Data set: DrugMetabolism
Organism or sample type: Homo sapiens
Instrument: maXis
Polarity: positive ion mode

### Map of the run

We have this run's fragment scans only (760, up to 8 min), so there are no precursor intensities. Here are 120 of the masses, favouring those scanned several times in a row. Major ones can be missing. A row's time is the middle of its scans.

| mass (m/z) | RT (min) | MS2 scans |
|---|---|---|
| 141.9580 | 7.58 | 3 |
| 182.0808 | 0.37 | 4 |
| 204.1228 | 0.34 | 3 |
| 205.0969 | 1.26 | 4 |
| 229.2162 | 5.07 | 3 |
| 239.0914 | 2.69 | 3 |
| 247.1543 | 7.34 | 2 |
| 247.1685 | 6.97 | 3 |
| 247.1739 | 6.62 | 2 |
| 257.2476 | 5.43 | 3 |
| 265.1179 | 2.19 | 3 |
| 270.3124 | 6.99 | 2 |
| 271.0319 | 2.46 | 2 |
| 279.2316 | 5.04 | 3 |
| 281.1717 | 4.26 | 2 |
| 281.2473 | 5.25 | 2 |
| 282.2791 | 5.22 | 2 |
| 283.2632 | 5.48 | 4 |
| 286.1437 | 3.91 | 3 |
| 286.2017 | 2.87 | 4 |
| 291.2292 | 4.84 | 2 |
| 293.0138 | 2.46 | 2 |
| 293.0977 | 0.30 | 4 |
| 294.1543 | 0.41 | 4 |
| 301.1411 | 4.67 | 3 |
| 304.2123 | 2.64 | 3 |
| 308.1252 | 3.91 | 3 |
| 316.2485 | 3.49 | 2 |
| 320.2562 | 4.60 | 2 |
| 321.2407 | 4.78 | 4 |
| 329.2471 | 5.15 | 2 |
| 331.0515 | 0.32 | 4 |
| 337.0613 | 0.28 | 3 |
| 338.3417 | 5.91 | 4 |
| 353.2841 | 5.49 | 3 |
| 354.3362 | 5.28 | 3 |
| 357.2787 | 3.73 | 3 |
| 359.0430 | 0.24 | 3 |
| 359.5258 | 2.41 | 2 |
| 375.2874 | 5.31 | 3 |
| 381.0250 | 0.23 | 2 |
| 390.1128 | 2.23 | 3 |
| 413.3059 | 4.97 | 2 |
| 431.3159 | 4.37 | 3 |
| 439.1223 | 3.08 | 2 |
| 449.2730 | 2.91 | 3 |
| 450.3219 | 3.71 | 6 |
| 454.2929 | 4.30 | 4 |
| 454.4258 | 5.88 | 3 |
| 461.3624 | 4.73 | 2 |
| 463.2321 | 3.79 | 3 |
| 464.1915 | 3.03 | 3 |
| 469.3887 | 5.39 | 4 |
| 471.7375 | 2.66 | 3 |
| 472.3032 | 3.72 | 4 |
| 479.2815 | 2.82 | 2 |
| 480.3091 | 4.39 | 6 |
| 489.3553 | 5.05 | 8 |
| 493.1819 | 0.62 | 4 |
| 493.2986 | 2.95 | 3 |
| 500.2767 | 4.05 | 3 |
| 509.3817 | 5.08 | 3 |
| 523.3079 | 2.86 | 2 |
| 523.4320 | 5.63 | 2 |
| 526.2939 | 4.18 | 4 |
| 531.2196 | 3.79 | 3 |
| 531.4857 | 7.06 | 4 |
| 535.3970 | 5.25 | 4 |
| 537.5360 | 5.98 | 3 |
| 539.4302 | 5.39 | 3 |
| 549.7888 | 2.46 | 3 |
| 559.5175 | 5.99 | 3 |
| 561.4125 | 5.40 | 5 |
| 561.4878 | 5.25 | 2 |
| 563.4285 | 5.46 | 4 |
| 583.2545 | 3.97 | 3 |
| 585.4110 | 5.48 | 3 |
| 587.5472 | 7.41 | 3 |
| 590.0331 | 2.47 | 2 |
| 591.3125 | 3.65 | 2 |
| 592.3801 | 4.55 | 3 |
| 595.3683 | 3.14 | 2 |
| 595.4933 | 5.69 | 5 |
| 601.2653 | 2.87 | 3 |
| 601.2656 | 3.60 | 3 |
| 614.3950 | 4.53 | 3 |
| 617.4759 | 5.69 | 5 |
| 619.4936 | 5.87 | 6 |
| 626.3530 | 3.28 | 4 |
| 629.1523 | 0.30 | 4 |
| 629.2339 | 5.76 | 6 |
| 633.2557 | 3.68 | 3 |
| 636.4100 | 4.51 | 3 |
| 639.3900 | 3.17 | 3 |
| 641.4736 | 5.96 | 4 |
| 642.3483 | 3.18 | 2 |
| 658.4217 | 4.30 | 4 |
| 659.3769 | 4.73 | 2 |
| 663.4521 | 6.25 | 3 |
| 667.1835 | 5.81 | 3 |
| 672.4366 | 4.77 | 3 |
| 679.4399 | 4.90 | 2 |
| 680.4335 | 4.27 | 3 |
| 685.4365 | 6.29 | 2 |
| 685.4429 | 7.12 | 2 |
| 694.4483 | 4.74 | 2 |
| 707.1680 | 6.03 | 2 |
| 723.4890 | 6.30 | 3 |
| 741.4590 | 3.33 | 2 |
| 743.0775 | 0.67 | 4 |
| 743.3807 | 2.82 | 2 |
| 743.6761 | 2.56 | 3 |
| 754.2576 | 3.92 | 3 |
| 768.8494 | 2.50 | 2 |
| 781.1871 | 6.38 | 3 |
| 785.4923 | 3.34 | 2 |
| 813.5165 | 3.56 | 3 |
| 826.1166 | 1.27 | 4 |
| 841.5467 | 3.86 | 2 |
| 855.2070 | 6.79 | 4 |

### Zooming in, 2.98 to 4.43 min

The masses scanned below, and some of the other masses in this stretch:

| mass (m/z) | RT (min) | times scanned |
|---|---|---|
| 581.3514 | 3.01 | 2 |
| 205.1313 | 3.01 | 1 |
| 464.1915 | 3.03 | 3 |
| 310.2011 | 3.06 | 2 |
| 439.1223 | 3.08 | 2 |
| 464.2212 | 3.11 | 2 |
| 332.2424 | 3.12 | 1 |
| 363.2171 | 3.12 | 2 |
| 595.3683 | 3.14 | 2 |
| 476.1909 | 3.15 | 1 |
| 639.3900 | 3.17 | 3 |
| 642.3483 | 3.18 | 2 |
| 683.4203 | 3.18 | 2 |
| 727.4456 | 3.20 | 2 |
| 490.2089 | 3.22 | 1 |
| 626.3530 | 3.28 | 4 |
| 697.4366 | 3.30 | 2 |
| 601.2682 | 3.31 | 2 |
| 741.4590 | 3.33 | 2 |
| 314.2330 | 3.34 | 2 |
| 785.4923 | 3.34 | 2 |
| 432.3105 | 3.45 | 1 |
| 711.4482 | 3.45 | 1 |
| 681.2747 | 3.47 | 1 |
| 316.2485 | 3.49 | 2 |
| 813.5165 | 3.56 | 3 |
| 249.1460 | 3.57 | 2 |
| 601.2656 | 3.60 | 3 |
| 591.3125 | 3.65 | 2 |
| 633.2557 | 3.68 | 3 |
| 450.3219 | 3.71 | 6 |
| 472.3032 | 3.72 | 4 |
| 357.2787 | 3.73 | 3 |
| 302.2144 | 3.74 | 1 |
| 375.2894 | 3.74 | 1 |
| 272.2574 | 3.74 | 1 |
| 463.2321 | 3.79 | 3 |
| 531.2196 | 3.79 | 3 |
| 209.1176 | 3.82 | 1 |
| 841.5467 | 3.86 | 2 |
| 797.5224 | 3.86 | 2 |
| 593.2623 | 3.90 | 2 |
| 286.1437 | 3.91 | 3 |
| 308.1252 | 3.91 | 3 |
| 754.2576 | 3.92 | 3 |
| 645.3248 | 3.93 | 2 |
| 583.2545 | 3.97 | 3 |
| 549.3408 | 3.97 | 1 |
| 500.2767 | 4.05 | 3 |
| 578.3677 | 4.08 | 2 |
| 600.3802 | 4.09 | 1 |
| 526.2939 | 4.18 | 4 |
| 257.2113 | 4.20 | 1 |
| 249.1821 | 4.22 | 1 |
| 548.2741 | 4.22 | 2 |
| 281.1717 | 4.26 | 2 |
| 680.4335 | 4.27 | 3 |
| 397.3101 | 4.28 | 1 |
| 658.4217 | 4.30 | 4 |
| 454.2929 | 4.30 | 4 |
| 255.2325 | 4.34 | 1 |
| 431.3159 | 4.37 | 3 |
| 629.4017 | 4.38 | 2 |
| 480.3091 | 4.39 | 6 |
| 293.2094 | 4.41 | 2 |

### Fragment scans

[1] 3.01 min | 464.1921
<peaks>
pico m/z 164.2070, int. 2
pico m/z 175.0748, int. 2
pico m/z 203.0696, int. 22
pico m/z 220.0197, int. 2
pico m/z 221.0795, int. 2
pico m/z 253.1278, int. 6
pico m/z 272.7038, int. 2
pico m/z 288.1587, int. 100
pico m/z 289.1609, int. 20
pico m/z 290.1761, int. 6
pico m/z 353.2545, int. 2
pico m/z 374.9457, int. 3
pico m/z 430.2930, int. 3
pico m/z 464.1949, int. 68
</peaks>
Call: Ion C23H30NO9+, likely [M+H]+ of C23H29NO9; structure open.
Peak formulas, by exact mass:
- 203.0696 C12H11O3+
- 253.1278 C10H21O7+
- 288.1587 C17H22NO3+ loss of C6H8O6
- 290.1761 C17H24NO3+ loss of C6H6O6
- 464.1949 C23H30NO9+ precursor
Structure candidates for C23H29NO9 [M+H]+, most likely first:
- COc1cc(C=CC=CC(=O)N2CCCCC2)ccc1OC1OC(C(=O)O)C(O)C(O)C1O (in silico) (0.20)
- other (0.80)

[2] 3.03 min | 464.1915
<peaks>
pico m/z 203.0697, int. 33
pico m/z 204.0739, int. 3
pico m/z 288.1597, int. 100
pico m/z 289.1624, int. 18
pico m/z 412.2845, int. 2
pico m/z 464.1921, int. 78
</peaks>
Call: Ion C23H30NO9+, likely [M+H]+ of C23H29NO9; structure open.
Peak formulas, by exact mass:
- 203.0697 C12H11O3+
- 288.1597 C17H22NO3+ loss of C6H8O6
- 464.1921 C23H30NO9+ precursor
Structure candidates for C23H29NO9 [M+H]+, most likely first:
- COc1cc(C=CC=CC(=O)N2CCCCC2)ccc1OC1OC(C(=O)O)C(O)C(O)C1O (in silico) (0.20)
- other (0.80)

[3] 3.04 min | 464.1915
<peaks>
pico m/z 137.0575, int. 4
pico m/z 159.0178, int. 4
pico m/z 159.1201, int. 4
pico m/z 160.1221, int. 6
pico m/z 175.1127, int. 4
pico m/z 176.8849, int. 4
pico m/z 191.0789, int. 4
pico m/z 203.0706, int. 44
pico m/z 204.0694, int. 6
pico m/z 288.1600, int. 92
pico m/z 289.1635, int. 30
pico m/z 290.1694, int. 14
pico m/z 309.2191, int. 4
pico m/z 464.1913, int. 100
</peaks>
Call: Ion C23H30NO9+, likely [M+H]+ of C23H29NO9; structure open.
Peak formulas, by exact mass:
- 137.0575 C8H9O2+
- 175.1127 C12H15O+
- 203.0706 C12H11O3+
- 288.1600 C17H22NO3+ loss of C6H8O6
- 464.1913 C23H30NO9+ precursor
Structure candidates for C23H29NO9 [M+H]+, most likely first:
- COc1cc(C=CC=CC(=O)N2CCCCC2)ccc1OC1OC(C(=O)O)C(O)C(O)C1O (in silico) (0.20)
- other (0.80)

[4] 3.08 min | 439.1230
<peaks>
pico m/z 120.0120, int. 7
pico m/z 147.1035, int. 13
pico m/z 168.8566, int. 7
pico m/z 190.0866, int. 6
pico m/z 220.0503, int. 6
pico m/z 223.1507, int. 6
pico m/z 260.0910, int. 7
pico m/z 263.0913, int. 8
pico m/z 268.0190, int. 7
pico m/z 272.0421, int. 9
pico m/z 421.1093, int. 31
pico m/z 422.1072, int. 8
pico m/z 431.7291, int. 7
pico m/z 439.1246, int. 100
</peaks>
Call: Mass differences fit H2O to 421.1093, C6H8O6 to 263.0913. Formula candidates: C14H24N4O10P+ 0.16. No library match.

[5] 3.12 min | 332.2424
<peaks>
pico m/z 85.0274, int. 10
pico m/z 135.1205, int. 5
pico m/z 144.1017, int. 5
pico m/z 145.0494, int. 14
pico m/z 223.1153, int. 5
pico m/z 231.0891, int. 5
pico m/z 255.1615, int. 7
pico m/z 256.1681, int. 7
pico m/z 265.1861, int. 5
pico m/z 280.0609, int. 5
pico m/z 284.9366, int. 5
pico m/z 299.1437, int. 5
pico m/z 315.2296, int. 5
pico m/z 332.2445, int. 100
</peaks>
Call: Level 3: CAR 10:0;O | C17H33NO5 | [M+H]+. Only the carbons, unsaturation and extra oxygens of the chain are known.
Peak formulas, by exact mass:
- 85.0274 C4H5O2+
- 144.1017 C7H14NO2+ loss of C10H20O3
- 145.0494 C6H9O4+ loss of C11H25NO
- 332.2445 C17H34NO5+ precursor

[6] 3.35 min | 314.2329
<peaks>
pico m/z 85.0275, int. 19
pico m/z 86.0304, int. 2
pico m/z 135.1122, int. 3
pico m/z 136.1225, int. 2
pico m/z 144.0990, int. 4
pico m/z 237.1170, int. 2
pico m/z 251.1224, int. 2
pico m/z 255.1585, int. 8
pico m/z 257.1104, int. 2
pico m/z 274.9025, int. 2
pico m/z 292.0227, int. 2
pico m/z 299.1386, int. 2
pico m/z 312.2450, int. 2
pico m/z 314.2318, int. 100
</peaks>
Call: The ion is C17H32NO4+.
Peak formulas, by exact mass:
- 85.0275 C4H5O2+
- 255.1585 C14H23O4+ loss of C3H9N
- 314.2318 C17H32NO4+ precursor

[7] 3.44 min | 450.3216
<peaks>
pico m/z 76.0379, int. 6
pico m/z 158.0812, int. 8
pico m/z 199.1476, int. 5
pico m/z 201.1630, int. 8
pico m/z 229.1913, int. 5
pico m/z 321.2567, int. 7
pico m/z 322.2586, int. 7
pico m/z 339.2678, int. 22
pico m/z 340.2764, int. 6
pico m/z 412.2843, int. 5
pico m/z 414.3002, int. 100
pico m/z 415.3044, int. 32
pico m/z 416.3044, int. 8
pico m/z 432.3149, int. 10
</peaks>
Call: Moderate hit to Glycoursodeoxycholic acid, CC(CCC(=O)NCC(=O)O)C1CCC2C3C(O)CC4CC(O)CCC4(C)C3CCC12C; C26H43NO5 as [M+H]+. The formula is firmer than the structure. Ambiguous: glycodeoxycholic acid (CC(CCC(=O)NCC(=O)O)C1CCC2C3CCC4CC(O)CCC4(C)C3CC(O)C12C) fits too.
Peak formulas, by exact mass:
- 158.0812 C7H12NO3+
- 199.1476 C15H19+
- 201.1630 C15H21+
- 321.2567 C24H33+
- 322.2586 C16H36NO5+ loss of C10H8
- 339.2678 C24H35O+
- 414.3002 C26H40NO3+ loss of 2 H2O

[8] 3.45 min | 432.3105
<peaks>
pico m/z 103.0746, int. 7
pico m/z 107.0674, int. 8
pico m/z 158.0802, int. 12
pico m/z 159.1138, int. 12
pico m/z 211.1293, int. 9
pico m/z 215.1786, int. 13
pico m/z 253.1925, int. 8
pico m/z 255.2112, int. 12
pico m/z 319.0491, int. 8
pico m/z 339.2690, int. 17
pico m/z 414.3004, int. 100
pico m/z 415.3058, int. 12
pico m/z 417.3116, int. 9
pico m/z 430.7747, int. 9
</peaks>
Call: The ion is C26H42NO4+.
Peak formulas, by exact mass:
- 103.0746 C5H11O2+
- 158.0802 C7H12NO3+
- 215.1786 C16H23+
- 253.1925 C19H25+ loss of C7H17NO4
- 255.2112 C19H27+ loss of C7H15NO4
- 339.2690 C24H35O+ loss of C2H7NO3
- 414.3004 C26H40NO3+ loss of H2O

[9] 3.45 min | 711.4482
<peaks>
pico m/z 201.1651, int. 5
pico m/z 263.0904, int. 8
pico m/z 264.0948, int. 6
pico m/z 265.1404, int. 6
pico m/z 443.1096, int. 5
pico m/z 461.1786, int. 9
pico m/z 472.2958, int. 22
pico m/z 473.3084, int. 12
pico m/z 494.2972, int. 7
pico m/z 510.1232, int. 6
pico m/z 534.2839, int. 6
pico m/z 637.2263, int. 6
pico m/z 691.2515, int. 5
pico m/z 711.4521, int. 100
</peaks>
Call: Formula candidates: C42H63O9+ 0.09. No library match.

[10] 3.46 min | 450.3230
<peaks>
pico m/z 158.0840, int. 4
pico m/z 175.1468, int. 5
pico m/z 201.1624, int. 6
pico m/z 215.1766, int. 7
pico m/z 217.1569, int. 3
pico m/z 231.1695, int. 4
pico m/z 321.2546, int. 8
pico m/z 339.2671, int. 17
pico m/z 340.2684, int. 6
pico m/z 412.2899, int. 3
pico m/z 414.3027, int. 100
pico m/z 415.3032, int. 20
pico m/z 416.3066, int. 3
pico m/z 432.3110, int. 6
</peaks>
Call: The ion is C26H44NO5+.
Peak formulas, by exact mass:
- 175.1468 C13H19+
- 201.1624 C15H21+
- 215.1766 C16H23+
- 321.2546 C24H33+
- 339.2671 C24H35O+
- 414.3027 C26H40NO3+ loss of 2 H2O
- 432.3110 C26H42NO4+ loss of H2O

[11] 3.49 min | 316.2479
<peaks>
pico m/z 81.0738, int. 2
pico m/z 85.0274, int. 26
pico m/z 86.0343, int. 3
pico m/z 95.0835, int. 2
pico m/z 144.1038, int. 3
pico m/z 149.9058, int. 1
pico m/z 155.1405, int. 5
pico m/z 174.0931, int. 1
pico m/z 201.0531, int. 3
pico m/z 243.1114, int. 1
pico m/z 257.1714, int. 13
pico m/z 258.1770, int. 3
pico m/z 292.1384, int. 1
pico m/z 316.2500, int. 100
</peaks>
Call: The ion is C17H34NO4+.
Peak formulas, by exact mass:
- 85.0274 C4H5O2+
- 95.0835 C7H11+
- 257.1714 C14H25O4+ loss of C3H9N
- 316.2500 C17H34NO4+ precursor

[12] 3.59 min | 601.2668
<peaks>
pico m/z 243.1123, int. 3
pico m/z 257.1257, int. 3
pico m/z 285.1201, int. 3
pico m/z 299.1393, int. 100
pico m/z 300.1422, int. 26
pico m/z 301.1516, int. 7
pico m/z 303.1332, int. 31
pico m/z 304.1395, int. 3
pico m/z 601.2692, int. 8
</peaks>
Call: The ion is C33H37N4O7+.
Peak formulas, by exact mass:
- 303.1332 C16H19N2O4+
- 601.2692 C33H37N4O7+ precursor

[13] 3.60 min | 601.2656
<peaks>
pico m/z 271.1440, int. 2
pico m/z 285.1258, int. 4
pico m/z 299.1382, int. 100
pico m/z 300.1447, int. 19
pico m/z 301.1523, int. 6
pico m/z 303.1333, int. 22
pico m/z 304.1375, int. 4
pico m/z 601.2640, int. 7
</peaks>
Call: The ion is C33H37N4O7+.
Peak formulas, by exact mass:
- 285.1258 C21H17O+
- 299.1382 C17H19N2O3+
- 300.1447 C14H22NO6+
- 303.1333 C16H19N2O4+
- 601.2640 C33H37N4O7+ precursor

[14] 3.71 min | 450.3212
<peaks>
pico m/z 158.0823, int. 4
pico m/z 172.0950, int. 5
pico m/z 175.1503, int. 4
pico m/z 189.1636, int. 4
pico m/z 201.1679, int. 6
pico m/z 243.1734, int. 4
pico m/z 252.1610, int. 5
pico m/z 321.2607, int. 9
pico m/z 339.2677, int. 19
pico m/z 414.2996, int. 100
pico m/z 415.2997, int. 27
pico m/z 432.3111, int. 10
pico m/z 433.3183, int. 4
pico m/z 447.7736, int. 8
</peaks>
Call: Tentative: Glycoursodeoxycholic acid (C26H43NO5, [M+H]+), C1C(O)CCC2(C)C1CC(O)C1C2CCC2(C)C(C(C)CCC(=O)NCC(=O)O)CCC12, or a close isomer. Alternative with the same formula: glycodeoxycholic acid (CC(CCC(=O)NCC(=O)O)C1CCC2C3CCC4CC(O)CCC4(C)C3CC(O)C12C).
Peak formulas, by exact mass:
- 158.0823 C7H12NO3+
- 189.1636 C14H21+
- 252.1610 C14H22NO3+ loss of C12H22O2
- 321.2607 C17H37O5+ loss of C9H7N
- 339.2677 C24H35O+
- 414.2996 C26H40NO3+ loss of 2 H2O
- 432.3111 C26H42NO4+ loss of H2O

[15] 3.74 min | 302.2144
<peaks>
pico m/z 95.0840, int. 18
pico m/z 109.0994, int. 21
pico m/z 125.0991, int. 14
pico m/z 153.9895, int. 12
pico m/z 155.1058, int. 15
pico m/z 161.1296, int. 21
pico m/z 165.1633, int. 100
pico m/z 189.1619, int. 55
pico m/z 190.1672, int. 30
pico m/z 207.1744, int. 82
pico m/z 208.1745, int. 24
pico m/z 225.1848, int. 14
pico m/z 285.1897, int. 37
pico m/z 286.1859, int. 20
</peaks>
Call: The ion is C16H32NO2S+.
Peak formulas, by exact mass:
- 95.0840 C7H11+
- 109.0994 C8H13+ loss of C8H19NO2S
- 155.1058 C9H15O2+ loss of C7H17NS
- 165.1633 C12H21+ loss of C4H11NO2S
- 189.1619 C14H21+
- 207.1744 C14H23O+
- 225.1848 C14H25O2+ loss of C2H7NS
- 285.1897 C16H29O2S+ loss of NH3

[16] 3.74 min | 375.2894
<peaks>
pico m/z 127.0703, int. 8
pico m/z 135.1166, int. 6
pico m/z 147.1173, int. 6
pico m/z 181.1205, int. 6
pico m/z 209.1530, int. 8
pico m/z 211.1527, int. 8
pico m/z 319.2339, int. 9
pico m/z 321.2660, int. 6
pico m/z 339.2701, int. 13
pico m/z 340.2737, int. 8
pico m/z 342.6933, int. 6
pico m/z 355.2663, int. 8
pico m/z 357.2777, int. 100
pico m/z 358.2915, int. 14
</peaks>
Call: The ion is C24H39O3+.
Peak formulas, by exact mass:
- 135.1166 C10H15+
- 147.1173 C11H15+
- 181.1205 C11H17O2+ loss of C13H22O
- 209.1530 C13H21O2+ loss of C11H18O
- 339.2701 C24H35O+ loss of 2 H2O
- 357.2777 C24H37O2+ loss of H2O

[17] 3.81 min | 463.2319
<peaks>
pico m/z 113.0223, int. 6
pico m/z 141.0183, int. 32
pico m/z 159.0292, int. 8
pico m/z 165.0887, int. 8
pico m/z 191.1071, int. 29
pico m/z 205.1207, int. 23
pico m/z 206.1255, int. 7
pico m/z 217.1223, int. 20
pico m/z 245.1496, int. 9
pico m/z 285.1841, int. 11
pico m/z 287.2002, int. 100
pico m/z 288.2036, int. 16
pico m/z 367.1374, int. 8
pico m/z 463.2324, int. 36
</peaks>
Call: The ion is C25H35O8+.
Peak formulas, by exact mass:
- 113.0223 C5H5O3+
- 141.0183 C6H5O4+
- 159.0292 C6H7O5+
- 165.0887 C10H13O2+
- 191.1071 C12H15O2+
- 205.1207 C13H17O2+
- 217.1223 C14H17O2+
- 285.1841 C19H25O2+ loss of C6H10O6
- 287.2002 C19H27O2+ loss of C6H8O6
- 367.1374 C18H23O8+ loss of C7H12
- 463.2324 C25H35O8+ precursor

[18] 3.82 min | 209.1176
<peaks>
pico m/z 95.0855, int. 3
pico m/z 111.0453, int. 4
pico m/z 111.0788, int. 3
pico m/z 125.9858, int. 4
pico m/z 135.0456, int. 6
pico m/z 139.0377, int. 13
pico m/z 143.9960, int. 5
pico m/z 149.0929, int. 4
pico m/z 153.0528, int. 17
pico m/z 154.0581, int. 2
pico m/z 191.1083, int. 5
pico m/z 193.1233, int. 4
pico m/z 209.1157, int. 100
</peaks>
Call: The ion is C12H17O3+.
Peak formulas, by exact mass:
- 95.0855 C7H11+ loss of C5H6O3
- 111.0453 C6H7O2+ loss of C6H10O
- 111.0788 C7H11O+ loss of C5H6O2
- 139.0377 C7H7O3+ loss of C5H10
- 153.0528 C8H9O3+ loss of C4H8
- 209.1157 C12H17O3+ precursor

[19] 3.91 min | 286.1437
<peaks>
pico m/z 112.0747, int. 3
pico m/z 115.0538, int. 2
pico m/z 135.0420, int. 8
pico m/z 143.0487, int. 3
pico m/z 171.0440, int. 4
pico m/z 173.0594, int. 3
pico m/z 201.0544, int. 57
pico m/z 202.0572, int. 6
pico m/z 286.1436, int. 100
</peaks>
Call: Level 2: Piperine | C17H19NO3 | [M+H]+ | O=C(C=CC=Cc1ccc2c(c1)OCO2)N1CCCCC1 A positional isomer or stereoisomer could give the same spectrum.
Peak formulas, by exact mass:
- 112.0747 C6H10NO+ loss of C11H10O2
- 115.0538 C9H7+ loss of C8H13NO3
- 135.0420 C8H7O2+ loss of C9H13NO
- 143.0487 C10H7O+ loss of C7H13NO2
- 171.0440 C11H7O2+ loss of C6H13NO
- 173.0594 C11H9O2+ loss of C6H11NO
- 201.0544 C12H9O3+ loss of C5H11N
- 286.1436 C17H20NO3+ precursor

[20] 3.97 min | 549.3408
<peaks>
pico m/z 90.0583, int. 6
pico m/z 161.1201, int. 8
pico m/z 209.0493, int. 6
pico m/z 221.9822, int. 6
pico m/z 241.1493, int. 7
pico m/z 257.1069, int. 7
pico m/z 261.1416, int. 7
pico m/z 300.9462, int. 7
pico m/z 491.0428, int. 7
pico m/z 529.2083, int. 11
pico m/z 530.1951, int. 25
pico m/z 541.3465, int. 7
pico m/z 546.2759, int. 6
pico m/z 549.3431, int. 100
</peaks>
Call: Formula: undetermined. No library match.

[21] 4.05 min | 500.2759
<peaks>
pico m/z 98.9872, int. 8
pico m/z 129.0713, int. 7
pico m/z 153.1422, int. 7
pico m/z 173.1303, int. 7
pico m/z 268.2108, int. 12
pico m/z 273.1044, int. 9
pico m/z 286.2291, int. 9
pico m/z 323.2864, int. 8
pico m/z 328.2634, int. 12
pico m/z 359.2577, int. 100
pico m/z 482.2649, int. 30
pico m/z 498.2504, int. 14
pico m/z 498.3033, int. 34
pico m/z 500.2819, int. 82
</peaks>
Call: Lipid: LPE 20:5 (C25H42NO7P, [M+H]+).
Peak formulas, by exact mass:
- 173.1303 C13H17+
- 328.2634 C22H34NO+ loss of C3H9O6P
- 359.2577 C23H35O3+ loss of C2H8NO4P
- 482.2649 C25H41NO6P+ loss of H2O

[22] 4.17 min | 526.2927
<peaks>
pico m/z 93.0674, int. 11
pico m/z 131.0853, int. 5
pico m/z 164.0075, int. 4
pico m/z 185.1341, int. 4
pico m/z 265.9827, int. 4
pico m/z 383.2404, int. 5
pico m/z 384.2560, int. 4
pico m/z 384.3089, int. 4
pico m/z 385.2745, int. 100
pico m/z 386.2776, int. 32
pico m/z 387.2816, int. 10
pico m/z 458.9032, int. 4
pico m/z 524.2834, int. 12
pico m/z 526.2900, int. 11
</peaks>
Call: Lipid: LPE 22:6 (C27H44NO7P, [M+H]+). The chain is known only by its carbons and double bonds.
Peak formulas, by exact mass:
- 131.0853 C10H11+
- 385.2745 C25H37O3+ loss of C2H8NO4P
- 526.2900 C27H45NO7P+ precursor

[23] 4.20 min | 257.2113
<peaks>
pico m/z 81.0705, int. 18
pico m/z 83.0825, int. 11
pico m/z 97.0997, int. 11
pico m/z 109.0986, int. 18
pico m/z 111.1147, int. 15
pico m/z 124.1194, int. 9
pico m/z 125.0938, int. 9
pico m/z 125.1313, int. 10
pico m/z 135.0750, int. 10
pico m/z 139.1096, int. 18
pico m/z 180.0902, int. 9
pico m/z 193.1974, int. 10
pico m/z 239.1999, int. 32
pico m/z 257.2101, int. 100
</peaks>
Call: Ion formula probably C15H29O3+.
Peak formulas, by exact mass:
- 81.0705 C6H9+ loss of C9H20O3
- 97.0997 C7H13+ loss of C8H16O3
- 125.1313 C9H17+ loss of C6H12O3
- 139.1096 C9H15O+ loss of C6H14O2
- 239.1999 C15H27O2+ loss of H2O
- 257.2101 C15H29O3+ precursor

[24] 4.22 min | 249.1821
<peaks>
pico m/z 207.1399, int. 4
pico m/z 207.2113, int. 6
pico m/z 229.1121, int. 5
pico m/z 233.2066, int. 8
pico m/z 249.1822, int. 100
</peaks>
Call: Ion formula probably C16H25O2+. A better scan would help confirm this.

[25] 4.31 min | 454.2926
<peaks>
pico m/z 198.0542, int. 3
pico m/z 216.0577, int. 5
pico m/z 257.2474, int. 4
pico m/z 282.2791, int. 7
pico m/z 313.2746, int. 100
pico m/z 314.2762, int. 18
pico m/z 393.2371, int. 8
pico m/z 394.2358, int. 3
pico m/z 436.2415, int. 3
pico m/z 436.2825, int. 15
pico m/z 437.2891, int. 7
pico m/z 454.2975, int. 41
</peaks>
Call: Level 3: LPE 16:0 | C21H44NO7P | [M+H]+.
Peak formulas, by exact mass:
- 282.2791 C18H36NO+ loss of C3H9O6P
- 313.2746 C19H37O3+ loss of C2H8NO4P
- 393.2371 C19H38O6P+ loss of C2H7NO
- 436.2825 C21H43NO6P+ loss of H2O

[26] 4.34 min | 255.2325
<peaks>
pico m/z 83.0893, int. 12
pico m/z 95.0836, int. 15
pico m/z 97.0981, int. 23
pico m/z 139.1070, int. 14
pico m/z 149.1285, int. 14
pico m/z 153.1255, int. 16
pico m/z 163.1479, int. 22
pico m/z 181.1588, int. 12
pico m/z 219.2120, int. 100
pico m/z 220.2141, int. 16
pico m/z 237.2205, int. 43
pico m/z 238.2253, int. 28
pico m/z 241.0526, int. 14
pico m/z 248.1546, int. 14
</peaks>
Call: The ion is C16H31O2+.
Peak formulas, by exact mass:
- 95.0836 C7H11+ loss of C9H20O2
- 153.1255 C10H17O+ loss of C6H14O
- 181.1588 C12H21O+ loss of C4H10O
- 219.2120 C16H27+ loss of 2 H2O
- 237.2205 C16H29O+ loss of H2O

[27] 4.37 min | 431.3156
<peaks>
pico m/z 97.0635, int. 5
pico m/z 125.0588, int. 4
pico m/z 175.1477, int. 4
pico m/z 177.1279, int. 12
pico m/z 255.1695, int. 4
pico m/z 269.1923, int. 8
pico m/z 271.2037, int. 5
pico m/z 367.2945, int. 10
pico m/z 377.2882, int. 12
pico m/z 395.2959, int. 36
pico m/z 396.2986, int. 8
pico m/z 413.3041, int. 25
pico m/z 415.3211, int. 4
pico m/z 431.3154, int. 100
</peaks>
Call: The ion is C27H43O4+.
Peak formulas, by exact mass:
- 97.0635 C6H9O+
- 125.0588 C7H9O2+
- 175.1477 C13H19+
- 177.1279 C12H17O+
- 271.2037 C19H27O+ loss of C8H16O3
- 367.2945 C26H39O+ loss of CH2O2 + H2O
- 395.2959 C27H39O2+ loss of 2 H2O
- 413.3041 C27H41O3+ loss of H2O
- 431.3154 C27H43O4+ precursor

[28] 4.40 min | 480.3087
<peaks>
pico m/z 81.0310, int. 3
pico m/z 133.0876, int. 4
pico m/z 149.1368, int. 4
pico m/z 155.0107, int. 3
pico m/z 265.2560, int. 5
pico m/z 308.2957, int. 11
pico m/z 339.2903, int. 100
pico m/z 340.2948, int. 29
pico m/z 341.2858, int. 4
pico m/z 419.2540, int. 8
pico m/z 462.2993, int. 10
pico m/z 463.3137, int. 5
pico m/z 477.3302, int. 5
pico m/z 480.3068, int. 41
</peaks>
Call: [M+H]+ of LPE 18:1, C23H46NO7P (rule-based lipid annotation).
Peak formulas, by exact mass:
- 308.2957 C20H38NO+ loss of C3H9O6P
- 339.2903 C21H39O3+ loss of C2H8NO4P
- 419.2540 C21H40O6P+ loss of C2H7NO
- 462.2993 C23H45NO6P+ loss of H2O

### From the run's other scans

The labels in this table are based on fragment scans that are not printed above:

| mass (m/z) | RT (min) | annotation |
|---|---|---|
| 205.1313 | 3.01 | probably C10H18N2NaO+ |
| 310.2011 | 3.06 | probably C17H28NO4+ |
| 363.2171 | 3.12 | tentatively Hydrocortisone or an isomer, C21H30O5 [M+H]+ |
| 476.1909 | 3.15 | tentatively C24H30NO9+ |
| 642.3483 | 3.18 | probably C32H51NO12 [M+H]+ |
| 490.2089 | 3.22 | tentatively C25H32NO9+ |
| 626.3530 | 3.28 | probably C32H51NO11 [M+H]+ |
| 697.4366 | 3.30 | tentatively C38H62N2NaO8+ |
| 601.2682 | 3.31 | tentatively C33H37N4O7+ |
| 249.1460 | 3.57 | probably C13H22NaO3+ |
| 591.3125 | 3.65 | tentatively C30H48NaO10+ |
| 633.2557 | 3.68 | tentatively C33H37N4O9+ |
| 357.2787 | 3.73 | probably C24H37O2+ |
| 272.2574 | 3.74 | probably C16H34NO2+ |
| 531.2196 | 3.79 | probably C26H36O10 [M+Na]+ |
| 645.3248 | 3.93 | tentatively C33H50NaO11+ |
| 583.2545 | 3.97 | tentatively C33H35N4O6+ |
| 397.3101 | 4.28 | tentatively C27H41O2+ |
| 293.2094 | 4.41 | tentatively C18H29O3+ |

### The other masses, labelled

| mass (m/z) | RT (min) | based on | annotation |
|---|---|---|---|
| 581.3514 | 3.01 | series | probably an ethoxylated polymer, one of a series 44.026 Da apart in neutral mass |
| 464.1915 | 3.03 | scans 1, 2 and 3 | probably C23H29NO9 [M+H]+ |
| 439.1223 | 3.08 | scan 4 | unlabelled |
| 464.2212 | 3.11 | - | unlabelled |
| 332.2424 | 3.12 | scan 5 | CAR 10:0;O, C17H33NO5 [M+H]+ |
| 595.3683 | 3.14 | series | probably an ethoxylated polymer, one of a series 44.026 Da apart in neutral mass |
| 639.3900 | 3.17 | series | probably an ethoxylated polymer, one of a series 44.026 Da apart in neutral mass |
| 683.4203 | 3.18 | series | probably an ethoxylated polymer, one of a series 44.026 Da apart in neutral mass |
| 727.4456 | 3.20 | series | probably an ethoxylated polymer, one of a series 44.026 Da apart in neutral mass |
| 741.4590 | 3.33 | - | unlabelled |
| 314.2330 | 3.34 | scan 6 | C17H32NO4+ |
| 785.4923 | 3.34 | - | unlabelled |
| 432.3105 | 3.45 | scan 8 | C26H42NO4+ |
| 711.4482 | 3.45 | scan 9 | unlabelled |
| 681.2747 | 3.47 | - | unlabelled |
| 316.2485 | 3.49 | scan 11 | C17H34NO4+ |
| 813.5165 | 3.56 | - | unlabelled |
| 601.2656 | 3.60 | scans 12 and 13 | C33H37N4O7+ |
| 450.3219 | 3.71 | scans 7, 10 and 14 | tentatively Glycoursodeoxycholic acid or an isomer, C26H43NO5 [M+H]+ |
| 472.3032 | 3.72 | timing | probably [M+Na]+ of the molecule that gives 450.3219 (tentatively Glycoursodeoxycholic acid or an isomer) |
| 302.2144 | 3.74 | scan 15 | C16H32NO2S+ |
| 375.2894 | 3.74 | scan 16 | C24H39O3+ |
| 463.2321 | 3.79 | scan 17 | C25H35O8+ |
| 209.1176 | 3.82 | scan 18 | C12H17O3+ |
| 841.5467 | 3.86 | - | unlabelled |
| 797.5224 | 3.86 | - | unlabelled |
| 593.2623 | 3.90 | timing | probably [2M+Na]+ of the molecule that gives 286.1437 (putatively Piperine) |
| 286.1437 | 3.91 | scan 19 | putatively Piperine, C17H19NO3 [M+H]+ |
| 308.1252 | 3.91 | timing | probably [M+Na]+ of the molecule that gives 286.1437 (putatively Piperine) |
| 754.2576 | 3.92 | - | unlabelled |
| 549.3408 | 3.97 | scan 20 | unlabelled |
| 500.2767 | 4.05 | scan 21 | LPE 20:5, C25H42NO7P [M+H]+ |
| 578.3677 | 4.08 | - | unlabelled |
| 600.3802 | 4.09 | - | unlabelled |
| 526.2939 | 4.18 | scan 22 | LPE 22:6, C27H44NO7P [M+H]+ |
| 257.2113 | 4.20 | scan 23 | tentatively C15H29O3+ |
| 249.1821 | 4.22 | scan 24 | tentatively C16H25O2+ |
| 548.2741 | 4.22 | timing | probably [M+Na]+ of the molecule that gives 526.2939 (LPE 22:6) |
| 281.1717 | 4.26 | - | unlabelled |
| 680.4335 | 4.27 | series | probably an ethoxylated polymer, one of a series 44.026 Da apart in neutral mass |
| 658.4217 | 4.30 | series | probably an ethoxylated polymer, one of a series 44.026 Da apart in neutral mass |
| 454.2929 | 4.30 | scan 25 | LPE 16:0, C21H44NO7P [M+H]+ |
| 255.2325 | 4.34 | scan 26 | C16H31O2+ |
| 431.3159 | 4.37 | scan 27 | C27H43O4+ |
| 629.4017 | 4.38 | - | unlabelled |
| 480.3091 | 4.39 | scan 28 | LPE 18:1, C23H46NO7P [M+H]+ |

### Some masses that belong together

- At 3.71 min, 2 masses probably come from one molecule, tentatively Glycoursodeoxycholic acid or an isomer (C26H43NO5): 450.3219 [M+H]+ and 472.3032 [M+Na]+.
- At 3.91 min, 3 masses probably come from one molecule, putatively Piperine (C17H19NO3): 286.1437 [M+H]+, 308.1252 [M+Na]+ and 593.2623 [2M+Na]+.
- At 4.18 min, 2 masses probably come from one molecule, LPE 22:6 (C27H44NO7P): 526.2939 [M+H]+ and 548.2741 [M+Na]+.